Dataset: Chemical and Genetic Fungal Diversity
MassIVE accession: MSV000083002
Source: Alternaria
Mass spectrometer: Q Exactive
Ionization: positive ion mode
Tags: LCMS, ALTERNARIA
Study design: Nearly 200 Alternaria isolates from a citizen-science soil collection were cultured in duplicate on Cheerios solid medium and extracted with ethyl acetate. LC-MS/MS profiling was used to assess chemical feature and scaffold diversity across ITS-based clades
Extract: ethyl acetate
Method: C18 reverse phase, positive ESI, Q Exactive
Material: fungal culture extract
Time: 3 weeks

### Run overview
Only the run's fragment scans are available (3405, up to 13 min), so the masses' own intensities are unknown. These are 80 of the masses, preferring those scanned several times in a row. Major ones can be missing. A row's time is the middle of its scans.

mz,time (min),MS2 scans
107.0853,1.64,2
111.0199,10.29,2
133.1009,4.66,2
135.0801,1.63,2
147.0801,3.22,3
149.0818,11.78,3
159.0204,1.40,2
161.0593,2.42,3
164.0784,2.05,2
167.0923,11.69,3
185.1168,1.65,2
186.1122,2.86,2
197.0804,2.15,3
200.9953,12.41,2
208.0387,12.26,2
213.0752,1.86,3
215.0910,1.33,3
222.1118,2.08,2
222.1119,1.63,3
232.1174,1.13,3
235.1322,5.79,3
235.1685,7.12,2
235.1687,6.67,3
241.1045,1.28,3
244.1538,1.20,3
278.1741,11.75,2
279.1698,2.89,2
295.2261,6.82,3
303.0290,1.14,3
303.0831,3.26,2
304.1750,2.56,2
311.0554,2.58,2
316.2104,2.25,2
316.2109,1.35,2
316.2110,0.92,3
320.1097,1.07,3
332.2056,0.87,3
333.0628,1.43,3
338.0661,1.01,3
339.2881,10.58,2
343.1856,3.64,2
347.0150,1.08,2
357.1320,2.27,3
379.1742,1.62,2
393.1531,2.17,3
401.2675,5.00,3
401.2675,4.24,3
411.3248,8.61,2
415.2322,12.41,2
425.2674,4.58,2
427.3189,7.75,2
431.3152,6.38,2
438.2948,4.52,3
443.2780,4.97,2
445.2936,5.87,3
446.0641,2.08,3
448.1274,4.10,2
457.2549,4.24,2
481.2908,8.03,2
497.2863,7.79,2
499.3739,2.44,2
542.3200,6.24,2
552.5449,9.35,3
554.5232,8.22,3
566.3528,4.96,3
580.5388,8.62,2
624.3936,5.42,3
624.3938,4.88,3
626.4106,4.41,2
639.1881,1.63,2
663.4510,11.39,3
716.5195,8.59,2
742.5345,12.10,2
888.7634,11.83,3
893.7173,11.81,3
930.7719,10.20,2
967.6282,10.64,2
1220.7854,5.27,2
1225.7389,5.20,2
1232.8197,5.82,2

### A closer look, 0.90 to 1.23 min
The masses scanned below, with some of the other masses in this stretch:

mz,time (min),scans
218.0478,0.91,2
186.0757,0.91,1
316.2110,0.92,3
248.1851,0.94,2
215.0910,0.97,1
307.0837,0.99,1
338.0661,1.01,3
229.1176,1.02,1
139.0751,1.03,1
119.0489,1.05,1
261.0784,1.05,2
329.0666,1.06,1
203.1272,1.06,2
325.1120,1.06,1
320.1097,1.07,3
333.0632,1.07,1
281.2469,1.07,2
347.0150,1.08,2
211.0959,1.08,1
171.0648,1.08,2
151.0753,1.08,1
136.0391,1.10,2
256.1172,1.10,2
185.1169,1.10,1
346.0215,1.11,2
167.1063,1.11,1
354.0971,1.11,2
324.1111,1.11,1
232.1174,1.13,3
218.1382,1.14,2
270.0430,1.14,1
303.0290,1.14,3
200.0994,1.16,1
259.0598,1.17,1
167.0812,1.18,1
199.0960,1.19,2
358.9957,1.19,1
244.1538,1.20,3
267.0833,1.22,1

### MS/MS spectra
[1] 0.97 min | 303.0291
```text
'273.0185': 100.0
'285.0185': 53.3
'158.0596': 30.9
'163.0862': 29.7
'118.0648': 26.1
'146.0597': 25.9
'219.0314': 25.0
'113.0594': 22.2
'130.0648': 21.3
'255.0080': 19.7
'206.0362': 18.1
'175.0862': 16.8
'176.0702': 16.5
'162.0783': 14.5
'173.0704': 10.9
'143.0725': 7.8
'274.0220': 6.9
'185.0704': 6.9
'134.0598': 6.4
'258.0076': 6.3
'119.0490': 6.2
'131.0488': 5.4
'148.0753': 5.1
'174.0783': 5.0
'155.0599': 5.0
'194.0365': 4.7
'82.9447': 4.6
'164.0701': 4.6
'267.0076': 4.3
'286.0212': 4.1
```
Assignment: C12H13Cl2N2O3+; most likely C12H12Cl2N2O3 as [M+H]+. No structure assigned. (p = 0.92).
Peak assignments:
- 82.9447 CHCl2+
- 113.0594 C6H9O2+ loss of C6H4Cl2N2O
- 118.0648 C8H8N+ loss of C4H5Cl2NO3
- 119.0490 C8H7O+ loss of C4H6Cl2N2O2
- 130.0648 C9H8N+ loss of C3H5Cl2NO3
- 131.0488 C9H7O+ loss of C3H6Cl2N2O2
- 134.0598 C8H8NO+ loss of C4H5Cl2NO2
- 146.0597 C9H8NO+ loss of C3H5Cl2NO2
- 148.0753 C9H10NO+ loss of C3H3Cl2NO2
- 155.0599 C10H7N2+
- 158.0596 C10H8NO+ loss of C2H5Cl2NO2
- 162.0783 C9H10N2O+•
- 163.0862 C9H11N2O+ loss of C3H2Cl2O2
- 164.0701 C9H10NO2+ loss of C3H3Cl2NO
- 173.0704 C10H9N2O+ loss of C2H4Cl2O2
- 175.0862 C10H11N2O+ loss of C2H2Cl2O2
- 176.0702 C10H10NO2+ loss of C2H3Cl2NO
- 185.0704 C11H9N2O+
- 194.0365 C10H9ClNO+ loss of C2H4ClNO2
- 206.0362 C11H9ClNO+ loss of CH4ClNO2
- 219.0314 C11H8ClN2O+
- 255.0080 C11H9Cl2N2O+ loss of CH4O2
- 258.0076 C11H10Cl2NO2+ loss of CH3NO
- 267.0076 C12H9Cl2N2O+ loss of 2 H2O
- 273.0185 C11H11Cl2N2O2+ loss of CH2O
- 285.0185 C12H11Cl2N2O2+ loss of H2O

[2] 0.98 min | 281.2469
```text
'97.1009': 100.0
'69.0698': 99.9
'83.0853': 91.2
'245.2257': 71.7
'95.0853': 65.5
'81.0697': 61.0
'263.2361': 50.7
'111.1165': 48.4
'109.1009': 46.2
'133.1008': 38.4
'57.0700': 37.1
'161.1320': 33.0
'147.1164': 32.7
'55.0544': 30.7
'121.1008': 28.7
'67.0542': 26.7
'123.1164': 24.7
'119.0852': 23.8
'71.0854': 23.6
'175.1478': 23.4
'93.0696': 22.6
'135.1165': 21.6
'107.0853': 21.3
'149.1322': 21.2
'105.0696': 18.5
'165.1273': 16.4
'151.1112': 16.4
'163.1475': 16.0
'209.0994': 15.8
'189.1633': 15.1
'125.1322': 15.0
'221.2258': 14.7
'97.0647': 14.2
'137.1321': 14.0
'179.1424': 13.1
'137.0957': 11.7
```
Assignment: The ion is C18H33O2+. (p = 1.00).
Peak assignments:
- 55.0544 C4H7+
- 57.0700 C4H9+
- 67.0542 C5H7+
- 69.0698 C5H9+
- 71.0854 C5H11+
- 81.0697 C6H9+
- 83.0853 C6H11+ loss of C12H22O2
- 93.0696 C7H9+ loss of C11H24O2
- 95.0853 C7H11+ loss of C11H22O2
- 97.0647 C6H9O+ loss of C12H24O
- 97.1009 C7H13+ loss of C11H20O2
- 105.0696 C8H9+
- 107.0853 C8H11+ loss of C10H22O2
- 109.1009 C8H13+ loss of C10H20O2
- 111.1165 C8H15+ loss of C10H18O2
- 119.0852 C9H11+
- 121.1008 C9H13+ loss of C9H20O2
- 123.1164 C9H15+ loss of C9H18O2
- 125.1322 C9H17+ loss of C9H16O2
- 133.1008 C10H13+
- 135.1165 C10H15+ loss of C8H18O2
- 137.0957 C9H13O+ loss of C9H20O
- 137.1321 C10H17+ loss of C8H16O2
- 147.1164 C11H15+
- 149.1322 C11H17+ loss of C7H16O2
- 151.1112 C10H15O+ loss of C8H18O
- 163.1475 C12H19+ loss of C6H14O2
- 165.1273 C11H17O+ loss of C7H16O
- 179.1424 C12H19O+ loss of C6H14O
- 221.2258 C16H29+ loss of C2H4O2
- 245.2257 C18H29+ loss of 2 H2O
- 263.2361 C18H31O+ loss of H2O

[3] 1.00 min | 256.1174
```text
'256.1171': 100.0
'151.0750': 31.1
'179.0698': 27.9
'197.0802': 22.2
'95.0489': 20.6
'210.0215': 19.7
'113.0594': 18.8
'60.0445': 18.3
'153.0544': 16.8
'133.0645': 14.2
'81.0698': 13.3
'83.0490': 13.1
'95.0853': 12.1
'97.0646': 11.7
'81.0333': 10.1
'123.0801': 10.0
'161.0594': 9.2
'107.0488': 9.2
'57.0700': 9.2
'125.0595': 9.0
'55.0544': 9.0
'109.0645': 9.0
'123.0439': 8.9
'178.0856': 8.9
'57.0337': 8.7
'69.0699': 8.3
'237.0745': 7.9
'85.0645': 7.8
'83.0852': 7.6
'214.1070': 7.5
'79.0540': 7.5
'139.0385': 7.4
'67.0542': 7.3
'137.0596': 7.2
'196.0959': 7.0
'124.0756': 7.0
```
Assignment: The ion is C12H18NO5+. (p = 0.96).
Peak assignments:
- 55.0544 C4H7+
- 57.0337 C3H5O+ loss of C9H13NO4
- 57.0700 C4H9+ loss of C8H9NO5
- 60.0445 C2H6NO+ loss of C10H12O4
- 67.0542 C5H7+ loss of C7H11NO5
- 69.0699 C5H9+ loss of C7H9NO5
- 79.0540 C6H7+ loss of C6H11NO5
- 81.0333 C5H5O+ loss of C7H13NO4
- 81.0698 C6H9+ loss of C6H9NO5
- 83.0490 C5H7O+ loss of C7H11NO4
- 83.0852 C6H11+ loss of C6H7NO5
- 85.0645 C5H9O+ loss of C7H9NO4
- 95.0489 C6H7O+ loss of C6H11NO4
- 95.0853 C7H11+ loss of C5H7NO5
- 97.0646 C6H9O+ loss of C6H9NO4
- 107.0488 C7H7O+ loss of C5H11NO4
- 109.0645 C7H9O+ loss of C5H9NO4
- 113.0594 C6H9O2+ loss of C6H9NO3
- 123.0439 C7H7O2+ loss of C5H11NO3
- 123.0801 C8H11O+ loss of C4H7NO4
- 124.0756 C7H10NO+ loss of C5H8O4
- 125.0595 C7H9O2+ loss of C5H9NO3
- 133.0645 C9H9O+ loss of C3H9NO4
- 137.0596 C8H9O2+ loss of C4H9NO3
- 139.0385 C7H7O3+ loss of C5H11NO2
- 151.0750 C9H11O2+ loss of C3H7NO3
- 153.0544 C8H9O3+ loss of C4H9NO2
- 161.0594 C10H9O2+
- 178.0856 C10H12NO2+ loss of C2H6O3
- 179.0698 C10H11O3+ loss of C2H7NO2
- 196.0959 C10H14NO3+ loss of C2H4O2
- 197.0802 C10H13O4+ loss of C2H5NO
- 214.1070 C10H16NO4+ loss of C2H2O
- 256.1171 C12H18NO5+ precursor

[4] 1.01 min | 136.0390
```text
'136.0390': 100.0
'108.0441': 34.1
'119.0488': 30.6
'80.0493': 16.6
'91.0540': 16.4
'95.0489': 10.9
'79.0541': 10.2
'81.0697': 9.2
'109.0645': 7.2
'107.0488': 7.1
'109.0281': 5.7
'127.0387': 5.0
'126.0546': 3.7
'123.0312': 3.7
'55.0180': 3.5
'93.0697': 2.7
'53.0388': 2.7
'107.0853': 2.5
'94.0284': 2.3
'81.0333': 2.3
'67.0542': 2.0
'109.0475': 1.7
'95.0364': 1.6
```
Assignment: The ion is C7H6NO2+.

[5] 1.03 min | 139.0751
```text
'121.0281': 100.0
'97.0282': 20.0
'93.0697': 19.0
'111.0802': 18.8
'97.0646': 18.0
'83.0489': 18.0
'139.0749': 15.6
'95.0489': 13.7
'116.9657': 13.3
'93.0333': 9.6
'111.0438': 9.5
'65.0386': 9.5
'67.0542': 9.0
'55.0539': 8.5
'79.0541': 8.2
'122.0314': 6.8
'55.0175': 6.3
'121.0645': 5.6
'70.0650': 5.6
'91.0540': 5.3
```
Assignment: The ion is C8H11O2+.

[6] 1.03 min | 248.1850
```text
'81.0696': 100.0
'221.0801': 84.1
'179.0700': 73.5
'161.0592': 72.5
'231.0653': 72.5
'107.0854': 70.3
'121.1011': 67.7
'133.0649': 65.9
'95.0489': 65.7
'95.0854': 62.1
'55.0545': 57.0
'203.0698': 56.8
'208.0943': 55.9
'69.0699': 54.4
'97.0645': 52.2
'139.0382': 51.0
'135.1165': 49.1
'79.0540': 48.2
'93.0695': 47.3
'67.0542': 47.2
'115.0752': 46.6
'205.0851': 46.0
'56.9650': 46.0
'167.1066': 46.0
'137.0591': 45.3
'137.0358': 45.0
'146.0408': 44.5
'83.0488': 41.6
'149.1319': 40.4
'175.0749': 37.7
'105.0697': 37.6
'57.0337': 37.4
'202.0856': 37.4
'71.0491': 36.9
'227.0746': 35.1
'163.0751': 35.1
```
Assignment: Ion formula probably C12H26NO4+. This scan alone may not settle the call. (p = 0.74).
Peak assignments:
- 55.0545 C4H7+ loss of C8H19NO4
- 57.0337 C3H5O+ loss of C9H21NO3
- 67.0542 C5H7+
- 69.0699 C5H9+ loss of C7H17NO4
- 71.0491 C4H7O+ loss of C8H19NO3
- 79.0540 C6H7+
- 81.0696 C6H9+
- 83.0488 C5H7O+
- 93.0695 C7H9+
- 95.0489 C6H7O+
- 95.0854 C7H11+
- 97.0645 C6H9O+
- 105.0697 C8H9+
- 107.0854 C8H11+
- 115.0752 C6H11O2+ loss of C6H15NO2
- 121.1011 C9H13+
- 133.0649 C9H9O+
- 135.1165 C10H15+
- 149.1319 C11H17+
- 167.1066 C10H15O2+

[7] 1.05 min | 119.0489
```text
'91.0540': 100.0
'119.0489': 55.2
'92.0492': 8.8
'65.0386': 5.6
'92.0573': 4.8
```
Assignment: The ion is C8H7O+. (p = 1.00).
Peak assignments:
- 65.0386 C5H5+ loss of C3H2O
- 91.0540 C7H7+ loss of CO
- 119.0489 C8H7O+ precursor

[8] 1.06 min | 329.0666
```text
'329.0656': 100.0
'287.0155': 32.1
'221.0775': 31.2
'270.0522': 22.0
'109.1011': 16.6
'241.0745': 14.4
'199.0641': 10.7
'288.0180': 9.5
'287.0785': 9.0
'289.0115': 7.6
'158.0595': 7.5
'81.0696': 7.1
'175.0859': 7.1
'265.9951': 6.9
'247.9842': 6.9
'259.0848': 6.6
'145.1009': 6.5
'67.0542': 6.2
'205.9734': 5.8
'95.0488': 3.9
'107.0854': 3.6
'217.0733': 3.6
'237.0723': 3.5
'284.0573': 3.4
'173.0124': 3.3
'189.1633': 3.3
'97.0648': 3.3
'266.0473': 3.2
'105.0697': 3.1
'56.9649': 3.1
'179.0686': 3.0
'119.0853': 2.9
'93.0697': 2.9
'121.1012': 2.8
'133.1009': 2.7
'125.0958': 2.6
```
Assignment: Fragments with one fitting formula: 125.0958 C8H13O+, 121.1012 C9H13+, 119.0853 C9H11+, 109.1011 C8H13+, 107.0854 C8H11+, 105.0697 C8H9+, 97.0648 C6H9O+, 95.0488 C6H7O+, 93.0697 C7H9+, 81.0696 C6H9+, 67.0542 C5H7+. No confident formula. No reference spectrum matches.

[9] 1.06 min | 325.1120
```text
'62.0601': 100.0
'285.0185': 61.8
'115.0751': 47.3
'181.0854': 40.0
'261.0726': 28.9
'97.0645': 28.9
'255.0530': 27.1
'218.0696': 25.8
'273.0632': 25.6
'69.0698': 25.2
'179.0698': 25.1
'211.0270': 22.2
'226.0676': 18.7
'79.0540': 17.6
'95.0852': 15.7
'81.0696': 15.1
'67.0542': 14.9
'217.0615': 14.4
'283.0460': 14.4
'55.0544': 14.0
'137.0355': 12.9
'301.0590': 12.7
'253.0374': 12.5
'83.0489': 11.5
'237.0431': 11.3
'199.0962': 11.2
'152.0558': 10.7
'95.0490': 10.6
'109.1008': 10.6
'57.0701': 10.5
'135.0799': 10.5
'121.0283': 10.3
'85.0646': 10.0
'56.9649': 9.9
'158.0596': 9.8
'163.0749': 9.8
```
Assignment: Likely calcium adduct ion: CaC13H23N3O2S+. (p = 0.55)

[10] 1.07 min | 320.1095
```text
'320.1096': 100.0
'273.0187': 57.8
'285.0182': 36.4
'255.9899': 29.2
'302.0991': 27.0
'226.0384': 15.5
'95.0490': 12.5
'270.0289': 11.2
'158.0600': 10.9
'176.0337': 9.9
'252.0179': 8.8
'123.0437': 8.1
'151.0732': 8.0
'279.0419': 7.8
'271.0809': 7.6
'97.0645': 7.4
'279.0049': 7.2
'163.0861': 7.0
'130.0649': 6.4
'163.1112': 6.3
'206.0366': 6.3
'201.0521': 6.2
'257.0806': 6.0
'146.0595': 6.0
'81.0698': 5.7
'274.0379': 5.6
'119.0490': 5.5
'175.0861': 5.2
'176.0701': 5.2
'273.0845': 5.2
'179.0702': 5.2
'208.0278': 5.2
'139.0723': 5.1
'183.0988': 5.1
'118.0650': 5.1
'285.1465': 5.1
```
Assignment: Ion formula probably C14H19NNaO6+. This scan alone may not settle the call.

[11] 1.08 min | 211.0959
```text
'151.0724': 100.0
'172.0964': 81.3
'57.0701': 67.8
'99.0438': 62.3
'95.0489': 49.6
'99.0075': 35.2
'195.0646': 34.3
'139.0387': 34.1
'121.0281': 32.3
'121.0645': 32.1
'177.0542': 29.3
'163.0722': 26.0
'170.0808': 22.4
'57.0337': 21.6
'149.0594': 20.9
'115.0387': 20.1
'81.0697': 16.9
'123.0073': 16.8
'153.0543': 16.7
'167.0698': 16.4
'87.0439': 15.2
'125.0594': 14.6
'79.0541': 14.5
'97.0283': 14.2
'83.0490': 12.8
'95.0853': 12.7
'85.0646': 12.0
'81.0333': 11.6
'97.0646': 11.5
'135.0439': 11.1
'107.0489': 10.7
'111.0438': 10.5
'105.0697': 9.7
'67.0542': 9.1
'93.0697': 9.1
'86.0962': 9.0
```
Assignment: The ion is C11H15O4+. (p = 0.99).
Peak assignments:
- 57.0337 C3H5O+ loss of C8H10O3
- 57.0701 C4H9+ loss of C7H6O4
- 67.0542 C5H7+ loss of C6H8O4
- 79.0541 C6H7+ loss of C5H8O4
- 81.0333 C5H5O+ loss of C6H10O3
- 81.0697 C6H9+ loss of C5H6O4
- 83.0490 C5H7O+ loss of C6H8O3
- 85.0646 C5H9O+ loss of C6H6O3
- 87.0439 C4H7O2+ loss of C7H8O2
- 93.0697 C7H9+ loss of C4H6O4
- 95.0489 C6H7O+ loss of C5H8O3
- 95.0853 C7H11+ loss of C4H4O4
- 97.0283 C5H5O2+ loss of C6H10O2
- 97.0646 C6H9O+ loss of C5H6O3
- 99.0075 C4H3O3+ loss of C7H12O
- 99.0438 C5H7O2+ loss of C6H8O2
- 105.0697 C8H9+ loss of C3H6O4
- 107.0489 C7H7O+ loss of C4H8O3
- 111.0438 C6H7O2+ loss of C5H8O2
- 115.0387 C5H7O3+ loss of C6H8O
- 121.0281 C7H5O2+ loss of C4H10O2
- 121.0645 C8H9O+ loss of C3H6O3
- 125.0594 C7H9O2+ loss of C4H6O2
- 135.0439 C8H7O2+ loss of C3H8O2
- 139.0387 C7H7O3+ loss of C4H8O
- 149.0594 C9H9O2+ loss of C2H6O2
- 153.0543 C8H9O3+ loss of C3H6O
- 167.0698 C9H11O3+ loss of C2H4O
- 177.0542 C10H9O3+
- 195.0646 C10H11O4+ loss of CH4

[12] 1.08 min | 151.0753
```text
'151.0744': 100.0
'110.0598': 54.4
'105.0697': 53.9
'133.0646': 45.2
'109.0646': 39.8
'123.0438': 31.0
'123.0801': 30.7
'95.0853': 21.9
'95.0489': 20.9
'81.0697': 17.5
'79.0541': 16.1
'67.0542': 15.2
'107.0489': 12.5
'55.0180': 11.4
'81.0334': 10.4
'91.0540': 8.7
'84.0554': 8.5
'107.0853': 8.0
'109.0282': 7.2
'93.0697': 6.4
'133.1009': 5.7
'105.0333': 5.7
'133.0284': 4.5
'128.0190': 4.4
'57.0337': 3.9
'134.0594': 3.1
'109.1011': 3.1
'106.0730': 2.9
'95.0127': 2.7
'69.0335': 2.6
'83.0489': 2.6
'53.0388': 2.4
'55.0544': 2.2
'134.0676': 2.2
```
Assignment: The ion is C9H11O2+. (p = 1.00).
Peak assignments:
- 53.0388 C4H5+ loss of C5H6O2
- 55.0180 C3H3O+ loss of C6H8O
- 55.0544 C4H7+ loss of C5H4O2
- 57.0337 C3H5O+ loss of C6H6O
- 67.0542 C5H7+ loss of C4H4O2
- 69.0335 C4H5O+ loss of C5H6O
- 79.0541 C6H7+ loss of C3H4O2
- 81.0334 C5H5O+ loss of C4H6O
- 81.0697 C6H9+ loss of C3H2O2
- 83.0489 C5H7O+ loss of C4H4O
- 91.0540 C7H7+ loss of C2H4O2
- 93.0697 C7H9+ loss of C2H2O2
- 95.0127 C5H3O2+ loss of C4H8
- 95.0489 C6H7O+ loss of C3H4O
- 95.0853 C7H11+ loss of C2O2
- 105.0333 C7H5O+ loss of C2H6O
- 105.0697 C8H9+ loss of CH2O2
- 107.0489 C7H7O+ loss of C2H4O
- 107.0853 C8H11+ loss of CO2
- 109.0282 C6H5O2+ loss of C3H6
- 109.0646 C7H9O+ loss of C2H2O
- 123.0438 C7H7O2+ loss of C2H4
- 123.0801 C8H11O+ loss of CO
- 133.0646 C9H9O+ loss of H2O
- 151.0744 C9H11O2+ precursor

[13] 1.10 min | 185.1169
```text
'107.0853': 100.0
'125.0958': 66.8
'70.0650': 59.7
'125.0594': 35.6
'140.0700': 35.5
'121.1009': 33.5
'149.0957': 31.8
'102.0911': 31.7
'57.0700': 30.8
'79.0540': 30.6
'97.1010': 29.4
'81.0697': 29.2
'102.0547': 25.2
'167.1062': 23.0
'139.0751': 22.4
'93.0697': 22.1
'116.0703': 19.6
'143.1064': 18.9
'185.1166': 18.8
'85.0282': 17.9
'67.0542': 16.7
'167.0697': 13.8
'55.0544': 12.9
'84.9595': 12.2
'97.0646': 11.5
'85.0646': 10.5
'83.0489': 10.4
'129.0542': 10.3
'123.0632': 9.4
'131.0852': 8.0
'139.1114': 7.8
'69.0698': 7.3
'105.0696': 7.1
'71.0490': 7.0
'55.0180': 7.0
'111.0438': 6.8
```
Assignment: Mass differences fit H2O to 167.1062, 2 H2O to 149.0957, C2H4O2 to 125.0958, CH2O2 + H2O to 121.1009. Fragments with one fitting formula: 143.1064 C8H15O2+, 140.0700 C7H10NO2+, 139.1114 C9H15O+, 139.0751 C8H11O2+, 129.0542 C6H9O3+, 125.0958 C8H13O+, 125.0594 C7H9O2+, 121.1009 C9H13+, 116.0703 C5H10NO2+, 111.0438 C6H7O2+, 107.0853 C8H11+, 97.1010 C7H13+, 97.0646 C6H9O+, 93.0697 C7H9+, 85.0646 C5H9O+, 85.0282 C4H5O2+, 83.0489 C5H7O+, 81.0697 C6H9+, 79.0540 C6H7+, 71.0490 C4H7O+, 69.0698 C5H9+, 67.0542 C5H7+, 57.0700 C4H9+, 55.0544 C4H7+, 55.0180 C3H3O+. No confident formula. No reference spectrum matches.

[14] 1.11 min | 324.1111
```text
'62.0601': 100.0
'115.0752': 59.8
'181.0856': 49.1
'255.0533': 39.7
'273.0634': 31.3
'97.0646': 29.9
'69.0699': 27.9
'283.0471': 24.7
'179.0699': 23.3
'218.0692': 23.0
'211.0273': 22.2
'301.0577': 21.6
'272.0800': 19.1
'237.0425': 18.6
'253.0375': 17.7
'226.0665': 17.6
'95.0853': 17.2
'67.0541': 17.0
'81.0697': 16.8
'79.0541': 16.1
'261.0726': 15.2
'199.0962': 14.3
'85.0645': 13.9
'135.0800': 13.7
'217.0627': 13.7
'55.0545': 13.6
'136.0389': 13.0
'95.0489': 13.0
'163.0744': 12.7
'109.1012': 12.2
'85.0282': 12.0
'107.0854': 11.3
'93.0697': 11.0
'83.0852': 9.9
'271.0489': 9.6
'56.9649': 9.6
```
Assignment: Fragments with one fitting formula: 135.0800 C9H11O+, 115.0752 C6H11O2+, 109.1012 C8H13+, 107.0854 C8H11+, 97.0646 C6H9O+, 95.0853 C7H11+, 95.0489 C6H7O+, 93.0697 C7H9+, 85.0645 C5H9O+, 85.0282 C4H5O2+, 83.0852 C6H11+, 81.0697 C6H9+, 79.0541 C6H7+, 69.0699 C5H9+, 67.0541 C5H7+, 62.0601 C2H8NO+, 55.0545 C4H7+. No confident formula. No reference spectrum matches.

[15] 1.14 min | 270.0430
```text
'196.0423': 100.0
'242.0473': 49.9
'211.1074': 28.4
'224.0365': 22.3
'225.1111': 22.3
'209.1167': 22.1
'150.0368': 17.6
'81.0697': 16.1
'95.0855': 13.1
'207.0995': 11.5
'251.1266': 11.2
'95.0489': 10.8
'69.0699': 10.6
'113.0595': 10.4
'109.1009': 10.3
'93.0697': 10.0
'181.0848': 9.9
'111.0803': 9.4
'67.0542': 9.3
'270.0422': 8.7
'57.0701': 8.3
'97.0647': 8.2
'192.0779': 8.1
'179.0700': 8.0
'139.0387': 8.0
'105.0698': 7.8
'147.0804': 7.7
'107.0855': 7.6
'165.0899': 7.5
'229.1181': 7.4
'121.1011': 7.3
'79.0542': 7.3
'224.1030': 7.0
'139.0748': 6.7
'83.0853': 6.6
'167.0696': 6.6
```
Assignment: Mass differences fit CO to 242.0473, C2H2O3 to 196.0423. Fragments with one fitting formula: 139.0387 C7H7O3+, 113.0595 C6H9O2+, 111.0803 C7H11O+, 107.0855 C8H11+, 105.0698 C8H9+, 97.0647 C6H9O+, 95.0855 C7H11+, 95.0489 C6H7O+, 93.0697 C7H9+, 81.0697 C6H9+, 79.0542 C6H7+, 69.0699 C5H9+, 67.0542 C5H7+, 57.0701 C4H9+. Candidate ion formulas, none certain: C11H12NO5S+, score 0.49. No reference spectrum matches.

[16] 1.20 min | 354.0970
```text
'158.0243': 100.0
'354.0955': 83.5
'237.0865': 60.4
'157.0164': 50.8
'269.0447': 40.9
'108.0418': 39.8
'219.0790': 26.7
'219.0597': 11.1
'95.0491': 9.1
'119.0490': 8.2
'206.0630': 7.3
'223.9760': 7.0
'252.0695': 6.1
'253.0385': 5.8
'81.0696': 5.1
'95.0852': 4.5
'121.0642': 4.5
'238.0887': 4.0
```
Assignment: Fragments with one fitting formula: 95.0491 C6H7O+, 81.0696 C6H9+. No confident formula. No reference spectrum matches.

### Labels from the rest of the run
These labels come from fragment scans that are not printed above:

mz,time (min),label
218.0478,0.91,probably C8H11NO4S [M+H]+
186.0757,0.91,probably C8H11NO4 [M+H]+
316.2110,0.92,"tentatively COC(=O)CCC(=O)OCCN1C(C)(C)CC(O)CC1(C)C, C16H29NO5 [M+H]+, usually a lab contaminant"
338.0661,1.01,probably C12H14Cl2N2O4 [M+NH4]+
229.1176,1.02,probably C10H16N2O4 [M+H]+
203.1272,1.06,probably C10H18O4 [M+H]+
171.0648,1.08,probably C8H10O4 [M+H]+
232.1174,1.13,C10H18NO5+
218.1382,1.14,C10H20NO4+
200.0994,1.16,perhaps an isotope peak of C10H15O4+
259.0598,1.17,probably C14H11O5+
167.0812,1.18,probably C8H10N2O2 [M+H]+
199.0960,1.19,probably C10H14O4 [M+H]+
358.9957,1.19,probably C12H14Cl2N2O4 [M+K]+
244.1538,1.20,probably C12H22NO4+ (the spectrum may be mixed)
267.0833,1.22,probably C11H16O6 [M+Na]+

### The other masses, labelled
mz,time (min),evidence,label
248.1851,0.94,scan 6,tentatively C12H26NO4+
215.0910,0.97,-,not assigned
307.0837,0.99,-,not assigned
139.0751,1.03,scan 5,probably C8H11O2+
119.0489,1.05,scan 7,C8H7O+
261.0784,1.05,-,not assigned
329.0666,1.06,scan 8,not assigned
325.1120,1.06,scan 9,probably a calcium adduct ion
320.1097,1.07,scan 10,tentatively C14H19NNaO6+
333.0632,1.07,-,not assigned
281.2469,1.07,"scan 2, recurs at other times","C18H33O2+ (perhaps background, or a peak's tail)"
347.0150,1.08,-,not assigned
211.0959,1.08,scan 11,C11H15O4+
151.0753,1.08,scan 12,C9H11O2+
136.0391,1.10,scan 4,probably C7H6NO2+
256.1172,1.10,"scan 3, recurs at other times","C12H18NO5+ (perhaps background, or a peak's tail)"
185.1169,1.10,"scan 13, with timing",probably [M+H-H2O]+ of the molecule that gives 203.1272 (C10H18O4)
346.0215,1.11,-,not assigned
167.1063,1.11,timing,probably [M+H-2H2O]+ of the molecule that gives 203.1272 (C10H18O4)
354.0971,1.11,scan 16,not assigned
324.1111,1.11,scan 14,not assigned
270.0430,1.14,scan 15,not assigned
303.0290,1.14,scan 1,probably C12H12Cl2N2O3 [M+H]+

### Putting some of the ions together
- At 1.06 min, 3 masses probably come from one molecule, C10H18O4: 203.1272 [M+H]+, 185.1169 [M+H-H2O]+ and 167.1063 [M+H-2H2O]+.